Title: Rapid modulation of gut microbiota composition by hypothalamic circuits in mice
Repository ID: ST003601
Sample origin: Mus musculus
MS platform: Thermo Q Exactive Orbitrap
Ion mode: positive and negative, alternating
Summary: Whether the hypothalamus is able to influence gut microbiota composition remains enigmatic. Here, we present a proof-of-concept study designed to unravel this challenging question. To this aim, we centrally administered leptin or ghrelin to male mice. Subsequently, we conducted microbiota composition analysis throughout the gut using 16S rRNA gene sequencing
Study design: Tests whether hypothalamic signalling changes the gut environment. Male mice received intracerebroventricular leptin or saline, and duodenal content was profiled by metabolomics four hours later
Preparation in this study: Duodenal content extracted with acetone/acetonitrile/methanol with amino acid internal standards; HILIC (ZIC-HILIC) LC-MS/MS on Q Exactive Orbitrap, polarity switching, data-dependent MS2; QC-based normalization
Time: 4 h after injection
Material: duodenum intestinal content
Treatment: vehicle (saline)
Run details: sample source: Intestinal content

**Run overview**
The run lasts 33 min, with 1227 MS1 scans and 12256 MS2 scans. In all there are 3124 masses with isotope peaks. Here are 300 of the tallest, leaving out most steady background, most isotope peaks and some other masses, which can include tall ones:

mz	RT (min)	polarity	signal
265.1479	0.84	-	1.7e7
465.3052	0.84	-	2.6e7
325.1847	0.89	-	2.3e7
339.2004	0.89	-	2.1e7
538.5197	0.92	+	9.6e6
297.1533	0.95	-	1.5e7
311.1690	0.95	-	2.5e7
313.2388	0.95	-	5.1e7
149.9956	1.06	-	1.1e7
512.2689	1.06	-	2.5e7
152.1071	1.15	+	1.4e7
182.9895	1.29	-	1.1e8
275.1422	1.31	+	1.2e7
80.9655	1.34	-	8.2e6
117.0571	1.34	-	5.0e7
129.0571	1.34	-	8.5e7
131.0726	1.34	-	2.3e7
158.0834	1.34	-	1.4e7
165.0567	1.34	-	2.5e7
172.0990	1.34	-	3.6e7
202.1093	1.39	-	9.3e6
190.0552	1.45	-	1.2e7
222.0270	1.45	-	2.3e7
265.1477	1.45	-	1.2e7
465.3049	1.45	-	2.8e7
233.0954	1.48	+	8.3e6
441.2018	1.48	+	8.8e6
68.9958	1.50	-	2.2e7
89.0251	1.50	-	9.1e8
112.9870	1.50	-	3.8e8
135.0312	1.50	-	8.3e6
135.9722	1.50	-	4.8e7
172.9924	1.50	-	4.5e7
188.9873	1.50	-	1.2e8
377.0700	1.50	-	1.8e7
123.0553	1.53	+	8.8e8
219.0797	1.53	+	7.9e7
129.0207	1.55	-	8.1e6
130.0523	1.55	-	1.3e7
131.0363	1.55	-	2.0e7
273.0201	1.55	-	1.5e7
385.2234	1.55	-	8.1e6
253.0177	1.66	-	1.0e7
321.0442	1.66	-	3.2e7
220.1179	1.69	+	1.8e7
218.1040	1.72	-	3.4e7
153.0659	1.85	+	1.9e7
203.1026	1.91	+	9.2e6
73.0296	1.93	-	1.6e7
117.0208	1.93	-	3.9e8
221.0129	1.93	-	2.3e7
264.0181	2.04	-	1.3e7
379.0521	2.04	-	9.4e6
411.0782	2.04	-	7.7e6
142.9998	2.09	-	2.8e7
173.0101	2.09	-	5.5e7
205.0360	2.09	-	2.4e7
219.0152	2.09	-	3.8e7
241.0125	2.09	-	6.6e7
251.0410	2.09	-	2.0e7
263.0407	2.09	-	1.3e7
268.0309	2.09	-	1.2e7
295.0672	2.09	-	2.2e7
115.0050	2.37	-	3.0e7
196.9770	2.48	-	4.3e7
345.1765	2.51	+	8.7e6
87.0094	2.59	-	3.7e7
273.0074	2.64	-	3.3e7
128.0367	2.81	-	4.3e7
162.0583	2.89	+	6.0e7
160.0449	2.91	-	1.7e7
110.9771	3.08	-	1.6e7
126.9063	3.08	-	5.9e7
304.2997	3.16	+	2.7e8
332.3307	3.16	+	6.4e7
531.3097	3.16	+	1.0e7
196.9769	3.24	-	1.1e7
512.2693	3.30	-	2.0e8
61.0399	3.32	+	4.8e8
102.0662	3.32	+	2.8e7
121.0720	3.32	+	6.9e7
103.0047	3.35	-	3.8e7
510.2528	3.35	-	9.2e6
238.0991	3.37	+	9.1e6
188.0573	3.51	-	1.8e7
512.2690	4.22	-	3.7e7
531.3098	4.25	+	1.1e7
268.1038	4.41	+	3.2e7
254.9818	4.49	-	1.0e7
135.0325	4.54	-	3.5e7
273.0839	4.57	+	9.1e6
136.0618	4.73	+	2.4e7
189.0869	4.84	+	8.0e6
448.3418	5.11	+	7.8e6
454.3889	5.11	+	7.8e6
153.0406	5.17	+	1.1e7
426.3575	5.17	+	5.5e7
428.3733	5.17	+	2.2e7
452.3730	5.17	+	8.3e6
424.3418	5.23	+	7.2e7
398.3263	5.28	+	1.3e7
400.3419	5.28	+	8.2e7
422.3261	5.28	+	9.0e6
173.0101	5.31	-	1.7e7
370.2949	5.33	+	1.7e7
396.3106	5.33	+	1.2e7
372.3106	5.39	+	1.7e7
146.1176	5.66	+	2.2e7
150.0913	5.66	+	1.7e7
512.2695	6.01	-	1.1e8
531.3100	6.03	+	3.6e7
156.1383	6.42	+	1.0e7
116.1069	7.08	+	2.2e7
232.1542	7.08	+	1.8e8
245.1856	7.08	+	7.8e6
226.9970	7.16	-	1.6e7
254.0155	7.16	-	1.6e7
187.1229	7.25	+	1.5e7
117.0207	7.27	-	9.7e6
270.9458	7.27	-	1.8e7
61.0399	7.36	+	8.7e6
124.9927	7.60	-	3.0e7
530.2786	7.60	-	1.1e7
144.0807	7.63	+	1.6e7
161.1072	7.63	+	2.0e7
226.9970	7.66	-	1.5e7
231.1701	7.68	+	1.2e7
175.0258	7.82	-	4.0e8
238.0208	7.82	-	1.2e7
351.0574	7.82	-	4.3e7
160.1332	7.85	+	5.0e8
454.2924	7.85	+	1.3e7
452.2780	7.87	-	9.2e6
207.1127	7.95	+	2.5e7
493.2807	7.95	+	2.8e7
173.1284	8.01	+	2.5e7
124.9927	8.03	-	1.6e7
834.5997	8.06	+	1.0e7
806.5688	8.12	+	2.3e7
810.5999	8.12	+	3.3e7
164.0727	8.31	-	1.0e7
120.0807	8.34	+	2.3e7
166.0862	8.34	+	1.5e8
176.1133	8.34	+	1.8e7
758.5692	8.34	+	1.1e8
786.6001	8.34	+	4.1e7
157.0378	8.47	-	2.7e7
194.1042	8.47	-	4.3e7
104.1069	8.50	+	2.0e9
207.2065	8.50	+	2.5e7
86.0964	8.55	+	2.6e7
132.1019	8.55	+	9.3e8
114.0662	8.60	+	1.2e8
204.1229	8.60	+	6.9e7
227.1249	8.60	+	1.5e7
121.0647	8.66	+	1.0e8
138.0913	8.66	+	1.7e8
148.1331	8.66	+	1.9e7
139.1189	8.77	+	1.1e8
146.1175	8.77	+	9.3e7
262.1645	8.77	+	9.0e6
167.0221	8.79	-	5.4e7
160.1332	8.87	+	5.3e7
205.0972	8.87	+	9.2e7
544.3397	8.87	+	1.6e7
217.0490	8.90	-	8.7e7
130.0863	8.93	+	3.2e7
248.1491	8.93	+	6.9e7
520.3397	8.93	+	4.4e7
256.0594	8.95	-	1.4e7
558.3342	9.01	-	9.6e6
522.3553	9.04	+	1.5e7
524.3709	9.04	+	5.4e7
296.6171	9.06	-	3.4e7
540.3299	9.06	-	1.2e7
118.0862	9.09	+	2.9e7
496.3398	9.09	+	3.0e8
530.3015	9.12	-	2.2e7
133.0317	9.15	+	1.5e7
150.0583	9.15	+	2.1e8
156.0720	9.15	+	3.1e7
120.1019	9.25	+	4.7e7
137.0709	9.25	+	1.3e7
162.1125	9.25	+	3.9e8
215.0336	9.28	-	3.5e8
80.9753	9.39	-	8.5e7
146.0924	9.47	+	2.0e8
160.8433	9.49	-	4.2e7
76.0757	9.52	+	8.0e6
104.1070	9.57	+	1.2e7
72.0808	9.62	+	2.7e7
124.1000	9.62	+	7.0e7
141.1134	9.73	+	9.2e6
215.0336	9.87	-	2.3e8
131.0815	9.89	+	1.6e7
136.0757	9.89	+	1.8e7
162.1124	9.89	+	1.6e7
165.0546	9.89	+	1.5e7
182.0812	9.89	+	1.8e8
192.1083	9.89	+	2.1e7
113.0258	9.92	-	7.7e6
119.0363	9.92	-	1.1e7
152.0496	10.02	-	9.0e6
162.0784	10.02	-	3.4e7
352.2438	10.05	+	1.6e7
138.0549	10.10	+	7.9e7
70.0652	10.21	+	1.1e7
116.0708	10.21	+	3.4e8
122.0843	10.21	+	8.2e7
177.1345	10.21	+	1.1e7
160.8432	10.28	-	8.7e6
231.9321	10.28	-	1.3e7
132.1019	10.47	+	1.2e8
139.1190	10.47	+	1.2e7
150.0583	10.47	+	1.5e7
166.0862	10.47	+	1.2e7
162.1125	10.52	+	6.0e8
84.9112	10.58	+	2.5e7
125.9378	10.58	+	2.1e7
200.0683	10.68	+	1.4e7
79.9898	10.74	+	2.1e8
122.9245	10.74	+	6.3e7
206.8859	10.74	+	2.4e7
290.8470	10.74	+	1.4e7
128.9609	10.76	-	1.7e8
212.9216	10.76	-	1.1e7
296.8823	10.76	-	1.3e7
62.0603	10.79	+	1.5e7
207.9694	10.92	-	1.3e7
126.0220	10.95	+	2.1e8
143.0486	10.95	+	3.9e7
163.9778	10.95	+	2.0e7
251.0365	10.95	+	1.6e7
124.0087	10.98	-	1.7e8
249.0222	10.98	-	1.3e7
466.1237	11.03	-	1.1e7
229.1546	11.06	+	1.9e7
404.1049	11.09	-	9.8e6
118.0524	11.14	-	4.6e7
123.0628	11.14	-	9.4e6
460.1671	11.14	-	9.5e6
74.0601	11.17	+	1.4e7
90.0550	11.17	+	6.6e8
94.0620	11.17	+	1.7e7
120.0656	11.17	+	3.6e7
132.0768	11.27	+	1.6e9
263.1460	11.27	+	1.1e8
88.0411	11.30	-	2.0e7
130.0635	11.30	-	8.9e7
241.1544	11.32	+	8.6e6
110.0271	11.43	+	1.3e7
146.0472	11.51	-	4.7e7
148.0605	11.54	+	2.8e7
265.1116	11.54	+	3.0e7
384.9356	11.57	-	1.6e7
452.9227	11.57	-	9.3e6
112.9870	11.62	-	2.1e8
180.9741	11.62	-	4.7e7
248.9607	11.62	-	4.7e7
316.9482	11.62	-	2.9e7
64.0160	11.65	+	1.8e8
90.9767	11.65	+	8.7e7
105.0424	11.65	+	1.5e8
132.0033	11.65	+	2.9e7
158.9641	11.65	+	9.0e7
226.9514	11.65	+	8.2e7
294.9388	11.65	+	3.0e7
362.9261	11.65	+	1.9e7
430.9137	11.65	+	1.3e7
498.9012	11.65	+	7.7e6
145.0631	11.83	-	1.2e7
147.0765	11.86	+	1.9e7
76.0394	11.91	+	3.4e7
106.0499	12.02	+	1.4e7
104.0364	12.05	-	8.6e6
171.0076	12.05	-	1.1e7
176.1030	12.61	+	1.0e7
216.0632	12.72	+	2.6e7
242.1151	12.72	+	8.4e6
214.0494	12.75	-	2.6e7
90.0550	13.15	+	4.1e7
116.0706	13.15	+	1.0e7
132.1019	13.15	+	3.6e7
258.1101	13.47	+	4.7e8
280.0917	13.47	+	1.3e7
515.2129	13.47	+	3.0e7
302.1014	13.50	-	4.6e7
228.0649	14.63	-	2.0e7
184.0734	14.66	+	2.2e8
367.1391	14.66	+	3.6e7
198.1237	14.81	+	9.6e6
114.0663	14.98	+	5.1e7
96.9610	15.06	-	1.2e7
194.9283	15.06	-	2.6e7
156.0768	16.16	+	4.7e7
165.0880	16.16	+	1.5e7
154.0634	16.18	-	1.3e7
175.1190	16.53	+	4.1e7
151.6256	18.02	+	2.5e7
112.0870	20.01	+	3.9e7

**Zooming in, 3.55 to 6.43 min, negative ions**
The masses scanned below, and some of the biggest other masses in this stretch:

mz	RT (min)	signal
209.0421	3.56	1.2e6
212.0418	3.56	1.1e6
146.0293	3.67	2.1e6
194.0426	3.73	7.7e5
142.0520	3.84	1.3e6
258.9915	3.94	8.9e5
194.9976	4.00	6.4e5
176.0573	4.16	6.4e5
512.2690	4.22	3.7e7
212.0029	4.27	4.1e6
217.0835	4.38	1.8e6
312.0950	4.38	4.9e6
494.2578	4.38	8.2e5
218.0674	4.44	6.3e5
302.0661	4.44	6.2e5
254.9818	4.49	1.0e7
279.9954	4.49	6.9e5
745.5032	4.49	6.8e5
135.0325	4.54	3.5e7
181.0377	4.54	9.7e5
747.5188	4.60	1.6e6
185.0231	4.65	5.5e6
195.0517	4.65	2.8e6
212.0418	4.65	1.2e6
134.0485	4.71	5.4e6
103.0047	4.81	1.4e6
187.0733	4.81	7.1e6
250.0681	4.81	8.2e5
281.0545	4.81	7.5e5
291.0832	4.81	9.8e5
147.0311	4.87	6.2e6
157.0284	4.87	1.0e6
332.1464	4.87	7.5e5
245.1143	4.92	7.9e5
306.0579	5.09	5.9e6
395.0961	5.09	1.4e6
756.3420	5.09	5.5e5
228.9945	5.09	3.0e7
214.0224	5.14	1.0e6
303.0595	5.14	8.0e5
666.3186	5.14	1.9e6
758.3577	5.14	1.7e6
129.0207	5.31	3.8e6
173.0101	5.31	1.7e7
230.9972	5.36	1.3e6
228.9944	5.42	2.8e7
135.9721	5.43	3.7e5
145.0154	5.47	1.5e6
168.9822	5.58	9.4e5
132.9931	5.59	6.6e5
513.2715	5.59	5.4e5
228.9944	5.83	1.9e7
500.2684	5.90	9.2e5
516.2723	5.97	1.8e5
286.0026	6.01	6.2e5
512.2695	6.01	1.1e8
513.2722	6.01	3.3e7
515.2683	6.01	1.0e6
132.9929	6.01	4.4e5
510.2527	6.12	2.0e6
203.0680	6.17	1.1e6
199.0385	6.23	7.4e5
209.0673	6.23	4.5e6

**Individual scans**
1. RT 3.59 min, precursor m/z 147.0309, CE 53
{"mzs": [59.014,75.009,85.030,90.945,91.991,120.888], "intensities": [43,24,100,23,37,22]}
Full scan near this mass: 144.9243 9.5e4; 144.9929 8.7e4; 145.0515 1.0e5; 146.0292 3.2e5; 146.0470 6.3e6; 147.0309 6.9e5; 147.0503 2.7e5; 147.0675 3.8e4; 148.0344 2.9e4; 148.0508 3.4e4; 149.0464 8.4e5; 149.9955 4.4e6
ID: Best ion formula, uncertain: C5H7O5-. Estimated probability 0.86.

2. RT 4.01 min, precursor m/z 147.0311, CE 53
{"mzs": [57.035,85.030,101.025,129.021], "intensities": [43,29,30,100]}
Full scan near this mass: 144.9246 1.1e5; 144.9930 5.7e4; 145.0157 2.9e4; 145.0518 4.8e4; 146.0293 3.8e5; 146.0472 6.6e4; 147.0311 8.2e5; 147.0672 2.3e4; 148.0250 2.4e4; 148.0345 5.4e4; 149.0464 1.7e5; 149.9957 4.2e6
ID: Mass differences fit H2O to 129.021, CH2O2 to 101.025. Composition C5H7O5-; not identified further. Estimated probability 0.92.

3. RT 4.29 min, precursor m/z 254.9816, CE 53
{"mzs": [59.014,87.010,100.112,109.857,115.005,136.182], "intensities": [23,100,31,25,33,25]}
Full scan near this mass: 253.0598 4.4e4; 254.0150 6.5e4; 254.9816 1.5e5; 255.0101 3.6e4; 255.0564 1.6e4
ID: [M-H]- of C6H8O9S; best candidate, uncertain: Ascorbic Acid 2-Sulfate, O=S(=O)(O)Oc1c(O)oc(C(O)CO)c1O. Estimated probability 0.51.
Possible structures for C6H8O9S [M-H]- (probability): Ascorbic Acid 2-Sulfate, O=S(=O)(O)Oc1c(O)oc(C(O)CO)c1O (0.54) | Ascorbic acid 3-sulfate, O=C1OC(C(O)CO)C(OS(=O)(=O)O)=C1O (0.03) | something else (0.43)

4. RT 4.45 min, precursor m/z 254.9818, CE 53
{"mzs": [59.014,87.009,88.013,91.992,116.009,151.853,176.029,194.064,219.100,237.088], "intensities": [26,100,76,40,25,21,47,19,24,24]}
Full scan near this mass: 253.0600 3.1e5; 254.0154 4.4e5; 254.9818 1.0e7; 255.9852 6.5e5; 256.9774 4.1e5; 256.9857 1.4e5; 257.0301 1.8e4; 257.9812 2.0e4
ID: Composition C6H7O9S-; not identified further. A better scan would help confirm this. Much of the strong signal is not assigned to this ion.

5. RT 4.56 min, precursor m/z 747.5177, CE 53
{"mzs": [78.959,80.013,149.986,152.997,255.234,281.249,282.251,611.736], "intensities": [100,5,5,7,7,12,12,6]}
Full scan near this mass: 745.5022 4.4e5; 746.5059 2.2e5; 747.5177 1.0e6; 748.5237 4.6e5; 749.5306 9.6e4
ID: Probably PA 36:1, C39H75O8P, as [M+HCOO]-. A better scan would help confirm this. Estimated probability 0.75.

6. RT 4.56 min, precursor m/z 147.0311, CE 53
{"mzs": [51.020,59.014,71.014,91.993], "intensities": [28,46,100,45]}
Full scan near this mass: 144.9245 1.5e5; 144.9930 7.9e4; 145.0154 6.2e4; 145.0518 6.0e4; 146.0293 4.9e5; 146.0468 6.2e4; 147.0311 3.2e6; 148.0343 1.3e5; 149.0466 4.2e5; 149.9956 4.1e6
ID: Best ion formula, uncertain: C5H7O5-. Estimated probability 0.81.

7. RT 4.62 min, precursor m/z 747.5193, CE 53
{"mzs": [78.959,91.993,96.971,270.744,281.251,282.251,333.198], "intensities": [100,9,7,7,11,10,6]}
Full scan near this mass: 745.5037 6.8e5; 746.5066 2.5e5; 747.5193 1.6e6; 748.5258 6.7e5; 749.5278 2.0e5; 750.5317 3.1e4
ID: Probably PA 36:1, C39H75O8P, as [M+HCOO]-. A better scan would help confirm this. Estimated probability 0.75.

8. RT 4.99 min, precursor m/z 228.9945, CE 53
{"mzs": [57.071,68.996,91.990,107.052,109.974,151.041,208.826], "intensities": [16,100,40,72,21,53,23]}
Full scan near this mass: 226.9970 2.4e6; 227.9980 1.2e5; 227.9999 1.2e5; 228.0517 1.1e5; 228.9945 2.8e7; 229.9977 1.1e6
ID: Composition C4H3F6O4-; not identified further. A better scan would help confirm this. Much of the strong signal is not assigned to this ion.

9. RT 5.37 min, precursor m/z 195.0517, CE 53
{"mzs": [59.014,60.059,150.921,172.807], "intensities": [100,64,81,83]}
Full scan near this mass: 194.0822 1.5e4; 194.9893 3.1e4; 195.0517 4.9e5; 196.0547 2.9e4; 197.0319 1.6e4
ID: Best ion formula, uncertain: C6H11O7-. A better scan would help confirm this. Much of the strong signal is not assigned to this ion.

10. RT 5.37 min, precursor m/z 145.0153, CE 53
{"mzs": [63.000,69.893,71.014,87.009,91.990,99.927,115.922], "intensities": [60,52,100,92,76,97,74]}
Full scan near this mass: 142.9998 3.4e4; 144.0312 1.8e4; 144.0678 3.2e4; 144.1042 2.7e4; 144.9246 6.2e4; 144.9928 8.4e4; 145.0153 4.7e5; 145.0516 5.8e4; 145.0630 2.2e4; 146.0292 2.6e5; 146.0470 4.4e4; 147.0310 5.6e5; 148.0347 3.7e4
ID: Reads as inorganic or metal-containing ion. A better scan would help confirm this. Estimated probability 0.78.

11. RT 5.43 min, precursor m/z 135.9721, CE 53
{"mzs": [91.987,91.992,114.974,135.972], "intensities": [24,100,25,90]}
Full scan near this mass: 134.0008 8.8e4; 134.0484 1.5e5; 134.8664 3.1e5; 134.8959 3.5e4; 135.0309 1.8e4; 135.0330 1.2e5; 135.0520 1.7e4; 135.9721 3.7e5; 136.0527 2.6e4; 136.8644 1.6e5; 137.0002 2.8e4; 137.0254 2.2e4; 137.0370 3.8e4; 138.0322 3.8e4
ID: Reads as inorganic or metal-containing ion. A better scan would help confirm this. Estimated probability 0.78.

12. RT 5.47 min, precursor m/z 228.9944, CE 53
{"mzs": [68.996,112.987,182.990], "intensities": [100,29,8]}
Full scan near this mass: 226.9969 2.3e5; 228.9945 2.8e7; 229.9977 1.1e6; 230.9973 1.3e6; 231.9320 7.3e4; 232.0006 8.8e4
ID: Best ion formula, uncertain: C4H3F6O4-. Estimated probability 0.84.

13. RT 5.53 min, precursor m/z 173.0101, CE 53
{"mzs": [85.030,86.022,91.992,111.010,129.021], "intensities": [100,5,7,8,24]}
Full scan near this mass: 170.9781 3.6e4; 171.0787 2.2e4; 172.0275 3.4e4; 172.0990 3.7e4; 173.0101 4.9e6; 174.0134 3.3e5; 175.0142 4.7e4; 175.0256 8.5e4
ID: Mass differences fit CO2 to 129.021. Small ions: 85.030 C4H5O2-. No formula scored well. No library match.

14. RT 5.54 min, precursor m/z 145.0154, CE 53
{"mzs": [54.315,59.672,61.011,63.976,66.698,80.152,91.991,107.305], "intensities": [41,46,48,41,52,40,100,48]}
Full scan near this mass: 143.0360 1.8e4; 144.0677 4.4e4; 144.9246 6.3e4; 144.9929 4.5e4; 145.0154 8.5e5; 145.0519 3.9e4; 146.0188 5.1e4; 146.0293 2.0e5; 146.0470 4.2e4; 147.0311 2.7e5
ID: Reads as inorganic or metal-containing ion. A better scan would help confirm this. Estimated probability 0.78.

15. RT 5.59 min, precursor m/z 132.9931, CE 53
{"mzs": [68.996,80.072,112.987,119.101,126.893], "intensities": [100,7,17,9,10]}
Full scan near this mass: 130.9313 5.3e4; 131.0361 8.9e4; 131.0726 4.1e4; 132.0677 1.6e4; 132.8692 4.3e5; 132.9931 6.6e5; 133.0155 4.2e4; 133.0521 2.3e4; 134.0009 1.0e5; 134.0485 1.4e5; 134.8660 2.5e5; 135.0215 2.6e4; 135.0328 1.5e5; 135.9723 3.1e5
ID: Best ion formula, uncertain: C7HO3-. A better scan would help confirm this. Much of the strong signal is not assigned to this ion.

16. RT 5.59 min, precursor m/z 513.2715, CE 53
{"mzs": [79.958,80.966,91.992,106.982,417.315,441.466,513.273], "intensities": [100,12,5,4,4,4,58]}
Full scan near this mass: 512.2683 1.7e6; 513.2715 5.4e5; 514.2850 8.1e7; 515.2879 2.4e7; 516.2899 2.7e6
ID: C26H42NO7S-; most likely C26H43NO7S as [M-H]-. No structure assigned. Estimated probability 0.87. Likely class: Steroids and steroid derivatives. The selected precursor is its M+1 isotope peak.

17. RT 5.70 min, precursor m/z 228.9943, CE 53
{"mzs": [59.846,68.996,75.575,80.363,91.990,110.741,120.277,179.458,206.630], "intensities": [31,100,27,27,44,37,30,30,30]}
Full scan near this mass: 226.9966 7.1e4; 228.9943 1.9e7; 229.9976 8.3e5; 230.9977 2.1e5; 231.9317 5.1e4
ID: Composition C4H3F6O4-; not identified further. A better scan would help confirm this. Much of the strong signal is not assigned to this ion.

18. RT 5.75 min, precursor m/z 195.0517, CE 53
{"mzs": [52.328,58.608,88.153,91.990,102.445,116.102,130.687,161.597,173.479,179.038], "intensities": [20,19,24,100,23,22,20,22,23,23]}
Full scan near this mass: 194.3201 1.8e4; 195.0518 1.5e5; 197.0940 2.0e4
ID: Best ion formula, uncertain: C6H11O7-. A better scan would help confirm this. Much of the strong signal is not assigned to this ion.

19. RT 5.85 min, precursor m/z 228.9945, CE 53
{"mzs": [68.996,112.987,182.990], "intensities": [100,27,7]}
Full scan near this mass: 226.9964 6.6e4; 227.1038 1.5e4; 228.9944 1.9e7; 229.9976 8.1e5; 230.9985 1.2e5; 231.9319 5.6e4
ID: Best ion formula, uncertain: C4H3F6O4-. Estimated probability 0.84.

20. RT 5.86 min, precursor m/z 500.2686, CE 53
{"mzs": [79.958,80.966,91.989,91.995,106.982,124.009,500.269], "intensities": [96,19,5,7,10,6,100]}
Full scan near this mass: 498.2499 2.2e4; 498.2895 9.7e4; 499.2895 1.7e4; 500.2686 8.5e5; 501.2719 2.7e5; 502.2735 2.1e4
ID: C25H42NO7S-; most likely C25H43NO7S as [M-H]-. No structure assigned. A better scan would help confirm this. Estimated probability 0.75.
Possible structures for C25H43NO7S [M-H]- (probability): CC(CC(=O)NCCS(=O)(=O)O)C1CCC2C3C(O)CC4CC(O)CCC4(C)C3CC(O)C12C (0.20) | CC12CCC(O)CC1CC(O)C1C2CC(O)C2(C)C(CCCC(=O)NCCS(=O)(=O)O)CCC12 (0.05) | COC(=O)CCC(C)C1CCC2C3C(NS(=O)(=O)O)CC4CC(O)CCC4(C)C3CC(O)C12C (0.04) | CC(CCC(=O)NCS(=O)(=O)O)C1CCC2C3C(O)CC4CC(O)CCC4(C)C3CC(O)C12C (0.04) | something else (0.67)

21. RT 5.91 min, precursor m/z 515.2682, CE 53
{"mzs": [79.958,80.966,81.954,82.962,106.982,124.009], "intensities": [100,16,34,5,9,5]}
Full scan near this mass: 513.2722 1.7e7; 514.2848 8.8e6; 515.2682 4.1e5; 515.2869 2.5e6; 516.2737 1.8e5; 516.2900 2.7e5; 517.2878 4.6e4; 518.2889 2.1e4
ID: Best ion formula, uncertain: C26H43O8S-. Estimated probability 0.79. Likely class: Steroids and steroid derivatives. The spectrum may be mixed.
Possible structures for C26H44O8S [M-H]- (probability): CC(CCC(=O)OCCS(=O)(=O)O)C1CCC2C3C(O)CC4CC(O)CCC4(C)C3CC(O)C12C (0.22) | CC(CCC(=O)OCCS(=O)(=O)O)C1CCC2C3C(O)C(O)C4CC(O)CCC4(C)C3CCC12C (in silico) (0.03) | something else (0.75)

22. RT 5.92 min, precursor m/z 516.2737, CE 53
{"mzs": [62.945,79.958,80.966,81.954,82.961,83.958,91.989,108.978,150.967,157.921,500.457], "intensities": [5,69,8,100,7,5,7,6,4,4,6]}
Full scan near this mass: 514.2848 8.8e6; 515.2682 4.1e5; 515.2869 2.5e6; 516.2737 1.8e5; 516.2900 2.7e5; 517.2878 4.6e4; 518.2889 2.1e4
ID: Best ion formula, uncertain: C26H43O8S-. The selected precursor is its M+1 isotope peak. The spectrum may be mixed.

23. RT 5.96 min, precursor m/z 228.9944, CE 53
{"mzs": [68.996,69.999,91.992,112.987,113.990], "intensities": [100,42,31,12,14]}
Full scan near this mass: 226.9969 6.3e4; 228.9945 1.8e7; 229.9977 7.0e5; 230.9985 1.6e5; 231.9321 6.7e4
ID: Composition C4H3F6O4-; not identified further. Estimated probability 0.97. Likely class: Organooxygen compounds. A better scan would help confirm this.

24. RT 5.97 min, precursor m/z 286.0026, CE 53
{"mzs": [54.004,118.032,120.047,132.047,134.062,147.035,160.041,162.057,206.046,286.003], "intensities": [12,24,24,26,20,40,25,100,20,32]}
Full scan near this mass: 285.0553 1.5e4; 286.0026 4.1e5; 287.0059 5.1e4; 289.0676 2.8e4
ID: Mass differences fit SO3 to 206.046. C10H8NO7S-; most likely C10H9NO7S as [M-H]-. No structure assigned. Estimated probability 0.72.
Possible structures for C10H9NO7S [M-H]- (probability): O=C(O)CC1C(=O)Nc2ccc(OS(=O)(=O)O)cc21 (in silico) (0.14) | something else (0.86)

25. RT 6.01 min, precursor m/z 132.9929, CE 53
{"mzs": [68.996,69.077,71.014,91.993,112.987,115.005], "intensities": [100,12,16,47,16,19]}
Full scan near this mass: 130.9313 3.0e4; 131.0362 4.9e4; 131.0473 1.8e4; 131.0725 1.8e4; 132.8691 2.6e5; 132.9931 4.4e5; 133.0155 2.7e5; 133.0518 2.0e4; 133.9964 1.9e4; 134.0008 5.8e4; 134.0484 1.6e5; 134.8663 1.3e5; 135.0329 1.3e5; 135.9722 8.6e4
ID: Small ions: 71.014 C3H3O2-. No formula scored well. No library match. The spectrum may be mixed.

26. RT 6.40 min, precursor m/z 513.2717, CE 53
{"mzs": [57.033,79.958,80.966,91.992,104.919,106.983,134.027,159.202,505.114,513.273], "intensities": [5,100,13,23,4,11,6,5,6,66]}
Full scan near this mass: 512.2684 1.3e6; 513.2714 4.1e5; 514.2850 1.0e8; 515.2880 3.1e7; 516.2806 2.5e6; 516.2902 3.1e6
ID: C26H42NO7S-; most likely C26H43NO7S as [M-H]-. No structure assigned. Estimated probability 0.84. Likely class: Steroids and steroid derivatives. The selected precursor is its M+1 isotope peak.

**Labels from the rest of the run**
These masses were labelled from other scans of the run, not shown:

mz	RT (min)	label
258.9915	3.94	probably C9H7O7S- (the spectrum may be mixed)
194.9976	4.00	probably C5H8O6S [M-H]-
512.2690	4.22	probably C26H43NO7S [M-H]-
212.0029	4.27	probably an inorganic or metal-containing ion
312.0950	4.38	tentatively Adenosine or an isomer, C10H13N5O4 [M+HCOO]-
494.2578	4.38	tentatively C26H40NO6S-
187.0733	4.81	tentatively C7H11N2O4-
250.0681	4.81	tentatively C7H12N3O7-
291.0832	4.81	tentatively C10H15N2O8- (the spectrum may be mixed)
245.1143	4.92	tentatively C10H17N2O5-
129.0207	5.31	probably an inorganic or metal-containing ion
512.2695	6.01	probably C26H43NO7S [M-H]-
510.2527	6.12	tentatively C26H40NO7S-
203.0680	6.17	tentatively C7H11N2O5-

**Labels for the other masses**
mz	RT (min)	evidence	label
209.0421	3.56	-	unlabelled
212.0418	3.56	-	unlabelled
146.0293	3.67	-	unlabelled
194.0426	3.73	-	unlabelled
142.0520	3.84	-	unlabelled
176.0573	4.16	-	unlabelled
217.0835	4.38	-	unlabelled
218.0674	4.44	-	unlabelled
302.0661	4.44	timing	probably [M+Cl]- of the molecule that gives 312.0950 (tentatively Adenosine or an isomer)
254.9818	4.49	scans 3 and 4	tentatively Ascorbic Acid 2-Sulfate, C6H8O9S [M-H]-
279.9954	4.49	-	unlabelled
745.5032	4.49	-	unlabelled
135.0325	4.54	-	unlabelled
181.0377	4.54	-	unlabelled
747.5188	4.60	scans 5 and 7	likely PA 36:1, C39H75O8P [M+HCOO]-
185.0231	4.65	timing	probably [M+Cl]- of the molecule that gives 195.0517 (tentatively C5H10O5)
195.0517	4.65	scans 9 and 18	tentatively C6H11O7- (the spectrum may be mixed), which with 185.0231 and 212.0418 fits [M+HCOO]- of C5H10O5
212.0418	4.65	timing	probably [M+NO3]- of the molecule that gives 195.0517 (tentatively C5H10O5)
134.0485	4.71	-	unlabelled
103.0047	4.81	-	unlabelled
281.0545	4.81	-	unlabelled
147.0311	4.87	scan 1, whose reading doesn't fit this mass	unlabelled
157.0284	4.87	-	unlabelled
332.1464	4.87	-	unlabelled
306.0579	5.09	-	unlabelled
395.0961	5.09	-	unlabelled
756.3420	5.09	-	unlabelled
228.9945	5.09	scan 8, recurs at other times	probably C4H3F6O4- (the spectrum may be mixed) (perhaps background, or a peak's tail)
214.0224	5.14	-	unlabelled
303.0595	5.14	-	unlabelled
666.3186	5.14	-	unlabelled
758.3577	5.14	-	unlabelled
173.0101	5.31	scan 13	unlabelled
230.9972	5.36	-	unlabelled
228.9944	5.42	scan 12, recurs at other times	tentatively C4H3F6O4- (perhaps background, or a peak's tail)
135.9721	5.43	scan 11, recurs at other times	probably an inorganic or metal-containing ion (perhaps background, or a peak's tail)
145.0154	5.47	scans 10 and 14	probably an inorganic or metal-containing ion
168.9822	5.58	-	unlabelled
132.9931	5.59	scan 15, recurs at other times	tentatively C7HO3- (the spectrum may be mixed) (perhaps background, or a peak's tail)
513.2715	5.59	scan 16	perhaps an isotope peak of C26H42NO7S-
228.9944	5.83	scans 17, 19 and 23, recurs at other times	probably C4H3F6O4- (the spectrum may be mixed) (perhaps background, or a peak's tail)
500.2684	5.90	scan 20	probably C25H43NO7S [M-H]-
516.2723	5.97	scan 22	perhaps an isotope peak of C26H43O8S-
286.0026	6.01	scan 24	probably C10H9NO7S [M-H]-
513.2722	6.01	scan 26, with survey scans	probably an isotope peak of 512.2695
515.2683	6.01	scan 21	tentatively C26H43O8S- (the spectrum may be mixed)
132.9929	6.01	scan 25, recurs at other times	unlabelled (perhaps background, or a peak's tail)
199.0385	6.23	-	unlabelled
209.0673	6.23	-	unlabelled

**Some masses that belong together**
- At 4.38 min, 2 masses probably come from one molecule, tentatively Adenosine or an isomer (C10H13N5O4): 312.0950 [M+HCOO]- and 302.0661 [M+Cl]-.
- At 4.65 min, 3 masses probably come from one molecule, C5H10O5: 195.0517 [M+HCOO]-, 185.0231 [M+Cl]- and 212.0418 [M+NO3]-.